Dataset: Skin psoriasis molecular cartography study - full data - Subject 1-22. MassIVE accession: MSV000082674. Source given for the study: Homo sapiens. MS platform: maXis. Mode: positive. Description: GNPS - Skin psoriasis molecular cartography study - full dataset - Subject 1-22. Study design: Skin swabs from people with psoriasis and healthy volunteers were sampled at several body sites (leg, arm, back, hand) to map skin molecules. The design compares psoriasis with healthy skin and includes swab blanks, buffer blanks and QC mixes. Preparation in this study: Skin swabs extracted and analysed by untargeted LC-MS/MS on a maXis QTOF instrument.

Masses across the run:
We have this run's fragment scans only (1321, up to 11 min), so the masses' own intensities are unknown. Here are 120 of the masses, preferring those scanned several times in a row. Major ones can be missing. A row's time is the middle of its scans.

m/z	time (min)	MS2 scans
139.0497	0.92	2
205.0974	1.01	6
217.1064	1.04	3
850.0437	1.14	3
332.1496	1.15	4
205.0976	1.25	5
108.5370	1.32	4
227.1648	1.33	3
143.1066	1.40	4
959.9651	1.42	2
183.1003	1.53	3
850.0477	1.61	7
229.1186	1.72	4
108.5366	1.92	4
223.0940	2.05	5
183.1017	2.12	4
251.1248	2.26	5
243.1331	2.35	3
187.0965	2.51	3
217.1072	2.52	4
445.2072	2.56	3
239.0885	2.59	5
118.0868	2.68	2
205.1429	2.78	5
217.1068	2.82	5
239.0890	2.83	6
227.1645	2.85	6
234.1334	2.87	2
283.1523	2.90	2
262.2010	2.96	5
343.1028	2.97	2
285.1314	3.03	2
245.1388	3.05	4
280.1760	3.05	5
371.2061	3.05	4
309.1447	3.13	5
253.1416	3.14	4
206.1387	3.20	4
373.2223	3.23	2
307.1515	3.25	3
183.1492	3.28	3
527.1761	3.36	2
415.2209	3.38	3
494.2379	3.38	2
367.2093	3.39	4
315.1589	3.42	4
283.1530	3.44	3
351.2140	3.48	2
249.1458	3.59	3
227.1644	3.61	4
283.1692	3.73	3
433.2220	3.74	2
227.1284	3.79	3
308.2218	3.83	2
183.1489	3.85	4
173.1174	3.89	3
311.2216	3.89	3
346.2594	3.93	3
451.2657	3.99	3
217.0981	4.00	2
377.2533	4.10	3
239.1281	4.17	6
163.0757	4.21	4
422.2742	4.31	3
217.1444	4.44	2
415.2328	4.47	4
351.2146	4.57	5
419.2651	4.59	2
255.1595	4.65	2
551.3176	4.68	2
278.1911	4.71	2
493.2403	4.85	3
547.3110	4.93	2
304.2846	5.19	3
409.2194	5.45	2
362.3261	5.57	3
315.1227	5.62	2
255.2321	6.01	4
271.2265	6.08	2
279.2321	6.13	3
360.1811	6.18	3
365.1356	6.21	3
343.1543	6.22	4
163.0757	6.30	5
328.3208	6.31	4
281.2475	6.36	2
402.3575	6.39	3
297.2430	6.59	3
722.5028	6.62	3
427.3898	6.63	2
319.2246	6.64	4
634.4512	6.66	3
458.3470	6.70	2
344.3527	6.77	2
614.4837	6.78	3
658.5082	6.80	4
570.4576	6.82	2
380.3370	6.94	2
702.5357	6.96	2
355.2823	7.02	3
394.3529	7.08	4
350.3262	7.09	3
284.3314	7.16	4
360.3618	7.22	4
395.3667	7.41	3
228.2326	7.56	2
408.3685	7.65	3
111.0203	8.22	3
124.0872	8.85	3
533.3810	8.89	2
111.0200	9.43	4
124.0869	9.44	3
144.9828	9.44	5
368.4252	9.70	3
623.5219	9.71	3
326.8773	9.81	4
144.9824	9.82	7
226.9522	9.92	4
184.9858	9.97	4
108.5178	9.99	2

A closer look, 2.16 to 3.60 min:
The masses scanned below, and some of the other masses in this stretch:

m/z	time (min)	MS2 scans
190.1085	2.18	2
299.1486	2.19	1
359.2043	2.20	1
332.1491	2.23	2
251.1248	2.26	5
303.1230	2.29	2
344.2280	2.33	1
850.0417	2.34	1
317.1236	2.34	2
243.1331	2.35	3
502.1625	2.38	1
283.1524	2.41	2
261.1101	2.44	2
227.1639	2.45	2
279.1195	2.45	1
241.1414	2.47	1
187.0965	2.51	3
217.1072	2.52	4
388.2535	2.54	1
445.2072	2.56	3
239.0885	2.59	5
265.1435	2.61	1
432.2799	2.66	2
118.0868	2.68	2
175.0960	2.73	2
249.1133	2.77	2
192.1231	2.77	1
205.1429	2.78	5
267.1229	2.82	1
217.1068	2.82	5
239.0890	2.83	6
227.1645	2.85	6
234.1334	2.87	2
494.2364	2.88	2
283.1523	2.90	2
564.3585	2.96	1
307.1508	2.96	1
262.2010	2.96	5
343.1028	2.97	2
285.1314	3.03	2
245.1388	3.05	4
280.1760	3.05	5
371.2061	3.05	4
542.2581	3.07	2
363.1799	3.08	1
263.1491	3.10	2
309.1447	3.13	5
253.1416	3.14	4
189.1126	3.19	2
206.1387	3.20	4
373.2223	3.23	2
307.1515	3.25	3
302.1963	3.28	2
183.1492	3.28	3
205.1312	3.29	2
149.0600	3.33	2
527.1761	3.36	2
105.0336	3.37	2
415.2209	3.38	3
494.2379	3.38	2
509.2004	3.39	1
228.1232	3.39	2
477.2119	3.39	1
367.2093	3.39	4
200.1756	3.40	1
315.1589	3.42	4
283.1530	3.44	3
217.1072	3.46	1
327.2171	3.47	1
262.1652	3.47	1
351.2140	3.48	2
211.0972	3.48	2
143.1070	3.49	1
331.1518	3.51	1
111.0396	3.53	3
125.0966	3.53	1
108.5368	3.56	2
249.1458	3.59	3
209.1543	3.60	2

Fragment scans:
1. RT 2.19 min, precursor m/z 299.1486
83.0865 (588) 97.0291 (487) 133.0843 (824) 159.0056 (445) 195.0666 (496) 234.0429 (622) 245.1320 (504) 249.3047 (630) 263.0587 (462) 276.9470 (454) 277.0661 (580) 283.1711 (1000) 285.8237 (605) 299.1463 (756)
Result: Fragments with one fitting formula: 97.0291 C5H5O2+, 83.0865 C6H11+. Formula: undetermined. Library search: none.

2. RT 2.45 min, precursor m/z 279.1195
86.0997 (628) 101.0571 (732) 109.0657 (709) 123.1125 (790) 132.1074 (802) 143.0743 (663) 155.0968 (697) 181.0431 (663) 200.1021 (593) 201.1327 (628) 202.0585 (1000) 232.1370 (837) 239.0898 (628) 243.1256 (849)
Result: Fragments with one fitting formula: 109.0657 C7H9O+. Formula: undetermined. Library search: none.

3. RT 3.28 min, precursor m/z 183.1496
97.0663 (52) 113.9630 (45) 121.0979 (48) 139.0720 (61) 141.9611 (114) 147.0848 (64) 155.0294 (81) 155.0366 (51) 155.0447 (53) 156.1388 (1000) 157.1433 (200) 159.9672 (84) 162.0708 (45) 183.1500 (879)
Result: Precursor loses HCN to 156.1388. Tentative composition C10H19N2O+. Estimated probability 0.51.

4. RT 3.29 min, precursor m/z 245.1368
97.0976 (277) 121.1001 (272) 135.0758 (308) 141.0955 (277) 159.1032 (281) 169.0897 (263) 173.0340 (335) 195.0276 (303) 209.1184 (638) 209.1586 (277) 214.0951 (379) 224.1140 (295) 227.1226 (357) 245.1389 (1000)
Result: Composition C12H21O5+; not identified further. A better scan would help confirm this. Some main peaks are unassigned, so the spectrum may be mixed.

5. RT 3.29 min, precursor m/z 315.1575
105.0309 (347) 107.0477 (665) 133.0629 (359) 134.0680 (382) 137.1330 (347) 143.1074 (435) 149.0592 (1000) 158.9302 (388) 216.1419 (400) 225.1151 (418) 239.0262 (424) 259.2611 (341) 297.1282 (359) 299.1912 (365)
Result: Tentative composition C19H23O4+. A better scan would help confirm this. Some main peaks are unassigned, so the spectrum may be mixed.

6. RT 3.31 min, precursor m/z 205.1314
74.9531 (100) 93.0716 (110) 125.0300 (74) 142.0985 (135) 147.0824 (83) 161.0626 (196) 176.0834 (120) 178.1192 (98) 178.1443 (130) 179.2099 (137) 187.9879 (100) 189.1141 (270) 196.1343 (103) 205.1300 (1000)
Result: Tentative composition C10H18N2NaO+. A better scan would help confirm this.

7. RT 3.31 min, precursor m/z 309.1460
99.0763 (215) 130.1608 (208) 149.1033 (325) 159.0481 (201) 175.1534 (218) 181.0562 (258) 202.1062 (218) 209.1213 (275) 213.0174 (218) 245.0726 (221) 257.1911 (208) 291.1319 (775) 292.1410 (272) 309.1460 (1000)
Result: Tentative composition C15H21N2O5+. A better scan would help confirm this. Some main peaks are unassigned, so the spectrum may be mixed.

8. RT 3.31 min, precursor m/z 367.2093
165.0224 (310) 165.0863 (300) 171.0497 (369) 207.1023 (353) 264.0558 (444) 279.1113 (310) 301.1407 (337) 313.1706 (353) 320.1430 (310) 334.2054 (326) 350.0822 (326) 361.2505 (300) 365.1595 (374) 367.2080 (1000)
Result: Tentative composition C18H32NaO6+. A better scan would help confirm this. Some main peaks are unassigned, so the spectrum may be mixed.

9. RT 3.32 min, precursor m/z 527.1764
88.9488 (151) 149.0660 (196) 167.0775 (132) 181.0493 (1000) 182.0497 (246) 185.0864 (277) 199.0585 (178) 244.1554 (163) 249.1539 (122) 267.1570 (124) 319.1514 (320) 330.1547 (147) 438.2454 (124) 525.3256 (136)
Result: Composition C24H31O13+; not identified further. A better scan would help confirm this.

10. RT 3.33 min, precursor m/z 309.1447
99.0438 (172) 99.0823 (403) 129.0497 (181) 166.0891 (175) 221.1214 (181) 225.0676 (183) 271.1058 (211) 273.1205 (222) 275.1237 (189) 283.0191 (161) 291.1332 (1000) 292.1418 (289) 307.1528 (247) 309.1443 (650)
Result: Precursor loses H2O to 291.1332. Tentative composition C15H21N2O5+. A better scan would help confirm this.

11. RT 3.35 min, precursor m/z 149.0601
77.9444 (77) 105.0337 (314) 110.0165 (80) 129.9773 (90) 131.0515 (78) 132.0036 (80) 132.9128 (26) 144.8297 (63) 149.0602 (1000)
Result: Tentative composition C9H9O2+. May be an in-source fragment.

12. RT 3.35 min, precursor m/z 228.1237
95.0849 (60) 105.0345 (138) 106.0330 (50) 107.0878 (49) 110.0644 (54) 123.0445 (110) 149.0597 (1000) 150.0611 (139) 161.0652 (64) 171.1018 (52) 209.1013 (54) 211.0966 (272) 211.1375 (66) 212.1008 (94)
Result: Precursor loses NH3 to 211.0966. Tentatively 2-(2-Hydroxyethoxy)ethyl benzoate, O=C(OCCOCCO)c1ccccc1 (C11H14O4, [M+NH4]+). A better scan would help confirm this. Estimated probability 0.69.
Possible structures for C11H14O4 [M+NH4]+ (probability): 2-(2-Hydroxyethoxy)ethyl benzoate, O=C(OCCOCCO)c1ccccc1 69%; something else 31%

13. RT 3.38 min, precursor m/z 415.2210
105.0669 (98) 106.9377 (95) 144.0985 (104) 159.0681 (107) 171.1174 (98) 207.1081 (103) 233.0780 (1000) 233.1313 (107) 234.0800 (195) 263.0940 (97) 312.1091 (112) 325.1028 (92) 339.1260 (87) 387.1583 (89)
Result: Fragments with one fitting formula: 171.1174 C13H15+. Formula: undetermined. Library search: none.

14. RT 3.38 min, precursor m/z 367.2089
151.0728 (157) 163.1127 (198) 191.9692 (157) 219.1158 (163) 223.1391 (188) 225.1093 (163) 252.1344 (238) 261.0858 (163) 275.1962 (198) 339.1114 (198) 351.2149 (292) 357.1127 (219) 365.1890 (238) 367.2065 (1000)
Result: Tentative composition C18H32NaO6+. A better scan would help confirm this.

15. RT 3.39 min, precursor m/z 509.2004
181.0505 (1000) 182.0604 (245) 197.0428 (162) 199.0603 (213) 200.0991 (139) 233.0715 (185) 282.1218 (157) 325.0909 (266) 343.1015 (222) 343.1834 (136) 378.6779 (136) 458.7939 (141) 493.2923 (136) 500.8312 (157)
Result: Tentative composition C25H33O11+. Some main peaks are unassigned, so the spectrum may be mixed.

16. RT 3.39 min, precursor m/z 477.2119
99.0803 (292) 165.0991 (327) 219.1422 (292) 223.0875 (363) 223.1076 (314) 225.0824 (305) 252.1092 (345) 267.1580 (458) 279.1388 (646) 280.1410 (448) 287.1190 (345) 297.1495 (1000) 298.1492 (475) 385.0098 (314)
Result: Precursor loses C6H12O6 to 297.1495. Tentative composition C25H33O9+. A better scan would help confirm this. Some main peaks are unassigned, so the spectrum may be mixed.

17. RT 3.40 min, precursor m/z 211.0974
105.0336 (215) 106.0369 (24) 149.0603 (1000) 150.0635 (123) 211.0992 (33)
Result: [M+H]+ of C11H14O4, probably 2-(2-Hydroxyethoxy)ethyl benzoate, O=C(OCCOCCO)c1ccccc1. Estimated probability 0.76.
Possible structures for C11H14O4 [M+H]+ (probability): 2-(2-Hydroxyethoxy)ethyl benzoate, O=C(OCCOCCO)c1ccccc1 76%; something else 24%

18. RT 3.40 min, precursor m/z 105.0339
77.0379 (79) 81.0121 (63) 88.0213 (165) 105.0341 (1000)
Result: Precursor loses CO to 77.0379. Composition C7H5O+; not identified further. A better scan would help confirm this.

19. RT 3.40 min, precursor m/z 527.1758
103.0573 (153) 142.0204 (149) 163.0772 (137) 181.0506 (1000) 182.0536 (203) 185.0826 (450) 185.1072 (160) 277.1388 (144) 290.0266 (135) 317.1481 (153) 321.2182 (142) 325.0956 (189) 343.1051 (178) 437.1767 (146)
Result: Composition C24H31O13+; not identified further. A better scan would help confirm this.

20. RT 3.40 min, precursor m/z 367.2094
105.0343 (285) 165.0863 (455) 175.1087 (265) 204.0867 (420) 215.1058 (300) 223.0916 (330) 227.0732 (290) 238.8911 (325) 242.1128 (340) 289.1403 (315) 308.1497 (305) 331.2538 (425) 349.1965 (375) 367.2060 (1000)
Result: Tentative composition C18H32NaO6+. A better scan would help confirm this. Some main peaks are unassigned, so the spectrum may be mixed.

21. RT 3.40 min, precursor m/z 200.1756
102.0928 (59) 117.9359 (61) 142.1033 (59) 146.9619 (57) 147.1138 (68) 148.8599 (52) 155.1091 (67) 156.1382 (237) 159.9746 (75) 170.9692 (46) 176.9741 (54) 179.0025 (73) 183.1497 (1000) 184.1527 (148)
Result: Precursor loses NH3 to 183.1497. Tentative composition C10H22N3O+. This ion alone may not settle the call. Estimated probability 0.71.

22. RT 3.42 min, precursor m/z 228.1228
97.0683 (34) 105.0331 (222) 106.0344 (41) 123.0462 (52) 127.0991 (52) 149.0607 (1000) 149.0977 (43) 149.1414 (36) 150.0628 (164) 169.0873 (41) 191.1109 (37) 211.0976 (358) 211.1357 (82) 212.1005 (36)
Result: Assigned ions: 211.0976 C11H15O4+, 149.0607 C9H9O2+. [M+NH4]+ of C11H14O4, probably 2-(2-Hydroxyethoxy)ethyl benzoate, O=C(OCCOCCO)c1ccccc1. Estimated probability 0.73.
Possible structures for C11H14O4 [M+NH4]+ (probability): 2-(2-Hydroxyethoxy)ethyl benzoate, O=C(OCCOCCO)c1ccccc1 73%; something else 27%

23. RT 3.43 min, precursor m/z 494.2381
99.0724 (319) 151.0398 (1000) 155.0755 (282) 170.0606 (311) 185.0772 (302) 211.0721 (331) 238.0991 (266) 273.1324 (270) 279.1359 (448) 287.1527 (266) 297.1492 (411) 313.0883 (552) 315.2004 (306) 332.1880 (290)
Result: Precursor loses C6H10O5 to 332.1880. Composition C25H36NO9+; not identified further. A better scan would help confirm this.

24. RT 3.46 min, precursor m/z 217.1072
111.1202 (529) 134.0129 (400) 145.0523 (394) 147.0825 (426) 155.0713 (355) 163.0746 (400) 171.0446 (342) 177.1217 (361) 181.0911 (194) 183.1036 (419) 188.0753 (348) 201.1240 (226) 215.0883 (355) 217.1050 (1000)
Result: Precursor loses 3 H2O to 163.0746. Formula: undetermined. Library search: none.

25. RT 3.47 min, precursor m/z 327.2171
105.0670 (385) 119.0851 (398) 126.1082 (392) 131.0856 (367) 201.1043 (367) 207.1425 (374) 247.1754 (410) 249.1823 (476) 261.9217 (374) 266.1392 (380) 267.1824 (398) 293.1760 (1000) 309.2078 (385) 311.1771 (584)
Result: Precursor loses H2O to 309.2078. Composition C18H31O5+; not identified further. A better scan would help confirm this. Some main peaks are unassigned, so the spectrum may be mixed.

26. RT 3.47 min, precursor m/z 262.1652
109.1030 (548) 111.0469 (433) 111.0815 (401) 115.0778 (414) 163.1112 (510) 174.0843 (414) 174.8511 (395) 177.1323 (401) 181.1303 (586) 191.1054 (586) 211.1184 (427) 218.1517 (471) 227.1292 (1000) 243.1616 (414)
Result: Precursor loses H2O + NH3 to 227.1292. Tentative composition C12H24NO5+. A better scan would help confirm this. Some main peaks are unassigned, so the spectrum may be mixed.

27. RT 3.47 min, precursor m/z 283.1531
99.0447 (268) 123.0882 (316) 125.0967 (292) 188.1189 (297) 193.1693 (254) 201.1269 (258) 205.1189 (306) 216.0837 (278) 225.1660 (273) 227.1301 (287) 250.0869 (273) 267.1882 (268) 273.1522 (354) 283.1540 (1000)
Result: Fragments: 125.0967 C8H13O+, 99.0447 C5H7O2+. Tentative composition C15H23O5+. Some main peaks are unassigned, so the spectrum may be mixed.

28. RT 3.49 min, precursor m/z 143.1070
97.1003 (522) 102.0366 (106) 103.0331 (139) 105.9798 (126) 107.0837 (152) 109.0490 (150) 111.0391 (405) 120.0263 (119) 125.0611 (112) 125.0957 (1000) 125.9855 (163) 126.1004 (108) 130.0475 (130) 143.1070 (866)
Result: Precursor loses H2O to 125.0957. Ion C8H15O2+, likely [M+H]+ of C8H14O2; structure open.

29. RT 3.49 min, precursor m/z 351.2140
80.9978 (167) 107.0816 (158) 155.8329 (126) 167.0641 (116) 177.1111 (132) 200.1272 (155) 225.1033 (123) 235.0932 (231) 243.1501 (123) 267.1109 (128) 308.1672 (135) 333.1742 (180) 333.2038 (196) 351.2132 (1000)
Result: Precursor loses H2O to 333.2038. Tentative composition C20H31O5+. A better scan would help confirm this. Some main peaks are unassigned, so the spectrum may be mixed.

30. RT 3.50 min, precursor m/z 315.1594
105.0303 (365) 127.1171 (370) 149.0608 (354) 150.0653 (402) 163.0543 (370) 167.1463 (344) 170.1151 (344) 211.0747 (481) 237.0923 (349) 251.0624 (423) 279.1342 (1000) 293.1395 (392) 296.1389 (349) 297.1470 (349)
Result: Tentative composition C19H23O4+. Some main peaks are unassigned, so the spectrum may be mixed.

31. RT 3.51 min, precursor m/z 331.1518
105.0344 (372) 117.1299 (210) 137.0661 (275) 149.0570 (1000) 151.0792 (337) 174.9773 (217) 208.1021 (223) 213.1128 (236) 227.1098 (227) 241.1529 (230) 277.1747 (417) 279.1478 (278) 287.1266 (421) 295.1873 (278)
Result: Tentative composition C17H24NaO5+. Some main peaks are unassigned, so the spectrum may be mixed.

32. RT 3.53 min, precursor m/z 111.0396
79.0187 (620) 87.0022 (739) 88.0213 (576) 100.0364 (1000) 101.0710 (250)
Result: Formula: undetermined. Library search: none.

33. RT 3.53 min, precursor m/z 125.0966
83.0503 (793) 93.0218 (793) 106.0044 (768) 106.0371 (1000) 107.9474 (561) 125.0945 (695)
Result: Precursor loses C3H6 to 83.0503. Tentative composition C8H13O+. This ion alone may not settle the call. Some main peaks are unassigned, so the spectrum may be mixed.

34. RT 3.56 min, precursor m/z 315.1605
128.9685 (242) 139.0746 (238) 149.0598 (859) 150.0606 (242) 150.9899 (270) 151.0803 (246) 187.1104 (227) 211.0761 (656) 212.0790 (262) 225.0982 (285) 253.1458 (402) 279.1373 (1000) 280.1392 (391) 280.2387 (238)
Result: Assigned ions: 279.1373 C19H19O2+, 211.0761 C14H11O2+, 187.1104 C13H15O+, 149.0598 C9H9O2+, 139.0746 C8H11O2+. Tentative composition C19H23O4+. Some main peaks are unassigned, so the spectrum may be mixed.

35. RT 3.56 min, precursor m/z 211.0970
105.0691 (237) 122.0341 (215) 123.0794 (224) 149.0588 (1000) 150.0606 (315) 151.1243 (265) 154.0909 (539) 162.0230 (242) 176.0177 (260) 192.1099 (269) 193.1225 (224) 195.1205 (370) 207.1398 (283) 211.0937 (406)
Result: Tentative composition C11H15O4+. Some main peaks are unassigned, so the spectrum may be mixed.

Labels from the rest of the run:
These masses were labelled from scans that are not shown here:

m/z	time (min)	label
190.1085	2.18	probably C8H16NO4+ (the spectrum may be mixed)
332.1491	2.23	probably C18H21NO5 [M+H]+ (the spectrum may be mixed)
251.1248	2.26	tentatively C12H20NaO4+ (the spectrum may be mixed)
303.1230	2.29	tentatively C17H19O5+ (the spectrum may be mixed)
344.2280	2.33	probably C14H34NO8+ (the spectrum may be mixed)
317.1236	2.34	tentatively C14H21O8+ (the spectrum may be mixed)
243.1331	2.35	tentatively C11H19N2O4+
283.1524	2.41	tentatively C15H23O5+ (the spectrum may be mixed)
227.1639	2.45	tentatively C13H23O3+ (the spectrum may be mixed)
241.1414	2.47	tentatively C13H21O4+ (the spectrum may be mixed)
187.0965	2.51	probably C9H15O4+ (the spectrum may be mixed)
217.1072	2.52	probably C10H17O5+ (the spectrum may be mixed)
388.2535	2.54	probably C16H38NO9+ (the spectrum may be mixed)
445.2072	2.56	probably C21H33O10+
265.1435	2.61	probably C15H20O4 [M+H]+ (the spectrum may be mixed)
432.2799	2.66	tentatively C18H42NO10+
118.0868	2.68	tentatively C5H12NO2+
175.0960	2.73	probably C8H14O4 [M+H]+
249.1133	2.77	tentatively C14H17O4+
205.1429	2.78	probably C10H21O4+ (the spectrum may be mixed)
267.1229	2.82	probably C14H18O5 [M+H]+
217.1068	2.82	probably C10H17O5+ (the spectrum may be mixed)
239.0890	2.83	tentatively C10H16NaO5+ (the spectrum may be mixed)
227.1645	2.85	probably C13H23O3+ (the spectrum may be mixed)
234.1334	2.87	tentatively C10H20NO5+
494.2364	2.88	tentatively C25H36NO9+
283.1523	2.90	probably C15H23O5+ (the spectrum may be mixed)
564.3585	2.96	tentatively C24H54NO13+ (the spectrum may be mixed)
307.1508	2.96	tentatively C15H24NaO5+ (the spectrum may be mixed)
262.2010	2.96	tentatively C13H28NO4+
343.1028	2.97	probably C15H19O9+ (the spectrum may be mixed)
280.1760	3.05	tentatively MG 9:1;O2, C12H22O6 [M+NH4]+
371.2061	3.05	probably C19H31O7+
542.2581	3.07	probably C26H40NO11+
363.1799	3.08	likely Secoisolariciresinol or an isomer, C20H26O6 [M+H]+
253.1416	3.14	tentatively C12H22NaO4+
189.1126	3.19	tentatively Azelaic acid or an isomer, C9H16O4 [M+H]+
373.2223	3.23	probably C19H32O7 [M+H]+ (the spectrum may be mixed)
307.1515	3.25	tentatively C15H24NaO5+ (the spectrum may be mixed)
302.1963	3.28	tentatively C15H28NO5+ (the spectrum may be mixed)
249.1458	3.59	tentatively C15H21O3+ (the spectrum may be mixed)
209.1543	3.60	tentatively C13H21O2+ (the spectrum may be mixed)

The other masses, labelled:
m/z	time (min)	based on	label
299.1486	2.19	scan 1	unlabelled
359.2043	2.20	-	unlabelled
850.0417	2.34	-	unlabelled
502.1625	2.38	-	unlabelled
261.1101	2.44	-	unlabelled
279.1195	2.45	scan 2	unlabelled
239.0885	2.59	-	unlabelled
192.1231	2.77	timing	probably [M+NH4]+ of the molecule that gives 175.0960 (C8H14O4)
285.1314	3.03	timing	probably [M+Na]+ of the molecule that gives 280.1760 (tentatively MG 9:1;O2)
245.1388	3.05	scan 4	probably C12H21O5+ (the spectrum may be mixed)
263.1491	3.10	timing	probably [M+H]+ of the molecule that gives 280.1760 (tentatively MG 9:1;O2)
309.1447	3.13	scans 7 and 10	tentatively C15H21N2O5+ (the spectrum may be mixed)
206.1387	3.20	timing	probably [M+NH4]+ of the molecule that gives 189.1126 (tentatively Azelaic acid or an isomer)
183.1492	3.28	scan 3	tentatively C10H19N2O+
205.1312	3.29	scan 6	tentatively C10H18N2NaO+
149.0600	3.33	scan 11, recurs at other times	tentatively C9H9O2+ (perhaps background, or a peak's tail)
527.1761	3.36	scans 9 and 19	probably C24H31O13+
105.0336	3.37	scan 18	probably C7H5O+
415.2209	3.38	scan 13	unlabelled
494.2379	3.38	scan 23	probably C25H36NO9+
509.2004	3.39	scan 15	tentatively C25H33O11+ (the spectrum may be mixed)
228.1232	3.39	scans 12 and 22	likely 2-(2-Hydroxyethoxy)ethyl benzoate, C11H14O4 [M+NH4]+, usually a lab contaminant
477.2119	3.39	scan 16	tentatively C25H33O9+ (the spectrum may be mixed)
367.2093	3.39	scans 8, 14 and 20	tentatively C18H32NaO6+ (the spectrum may be mixed)
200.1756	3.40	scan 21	tentatively C10H22N3O+
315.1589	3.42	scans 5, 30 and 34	tentatively C19H23O4+ (the spectrum may be mixed)
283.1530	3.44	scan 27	tentatively C15H23O5+ (the spectrum may be mixed)
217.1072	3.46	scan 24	unlabelled
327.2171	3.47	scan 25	probably C18H31O5+ (the spectrum may be mixed)
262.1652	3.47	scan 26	tentatively C12H24NO5+ (the spectrum may be mixed)
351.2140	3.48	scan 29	tentatively C20H31O5+ (the spectrum may be mixed)
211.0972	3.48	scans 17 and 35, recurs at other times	likely 2-(2-Hydroxyethoxy)ethyl benzoate, C11H14O4 [M+H]+, usually a lab contaminant (perhaps background, or a peak's tail)
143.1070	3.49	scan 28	probably C8H14O2 [M+H]+
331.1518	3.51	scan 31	tentatively C17H24NaO5+ (the spectrum may be mixed)
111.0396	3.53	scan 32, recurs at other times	unlabelled (perhaps background, or a peak's tail)
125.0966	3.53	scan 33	tentatively C8H13O+ (the spectrum may be mixed)
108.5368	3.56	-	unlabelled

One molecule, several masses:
- At 2.73 min, 2 masses probably come from one molecule, C8H14O4: 175.0960 [M+H]+ and 192.1231 [M+NH4]+.
- At 3.05 min, 3 masses probably come from one molecule, tentatively MG 9:1;O2 (C12H22O6): 280.1760 [M+NH4]+, 263.1491 [M+H]+ and 285.1314 [M+Na]+.
- At 3.19 min, 2 masses probably come from one molecule, tentatively Azelaic acid or an isomer (C9H16O4): 189.1126 [M+H]+ and 206.1387 [M+NH4]+.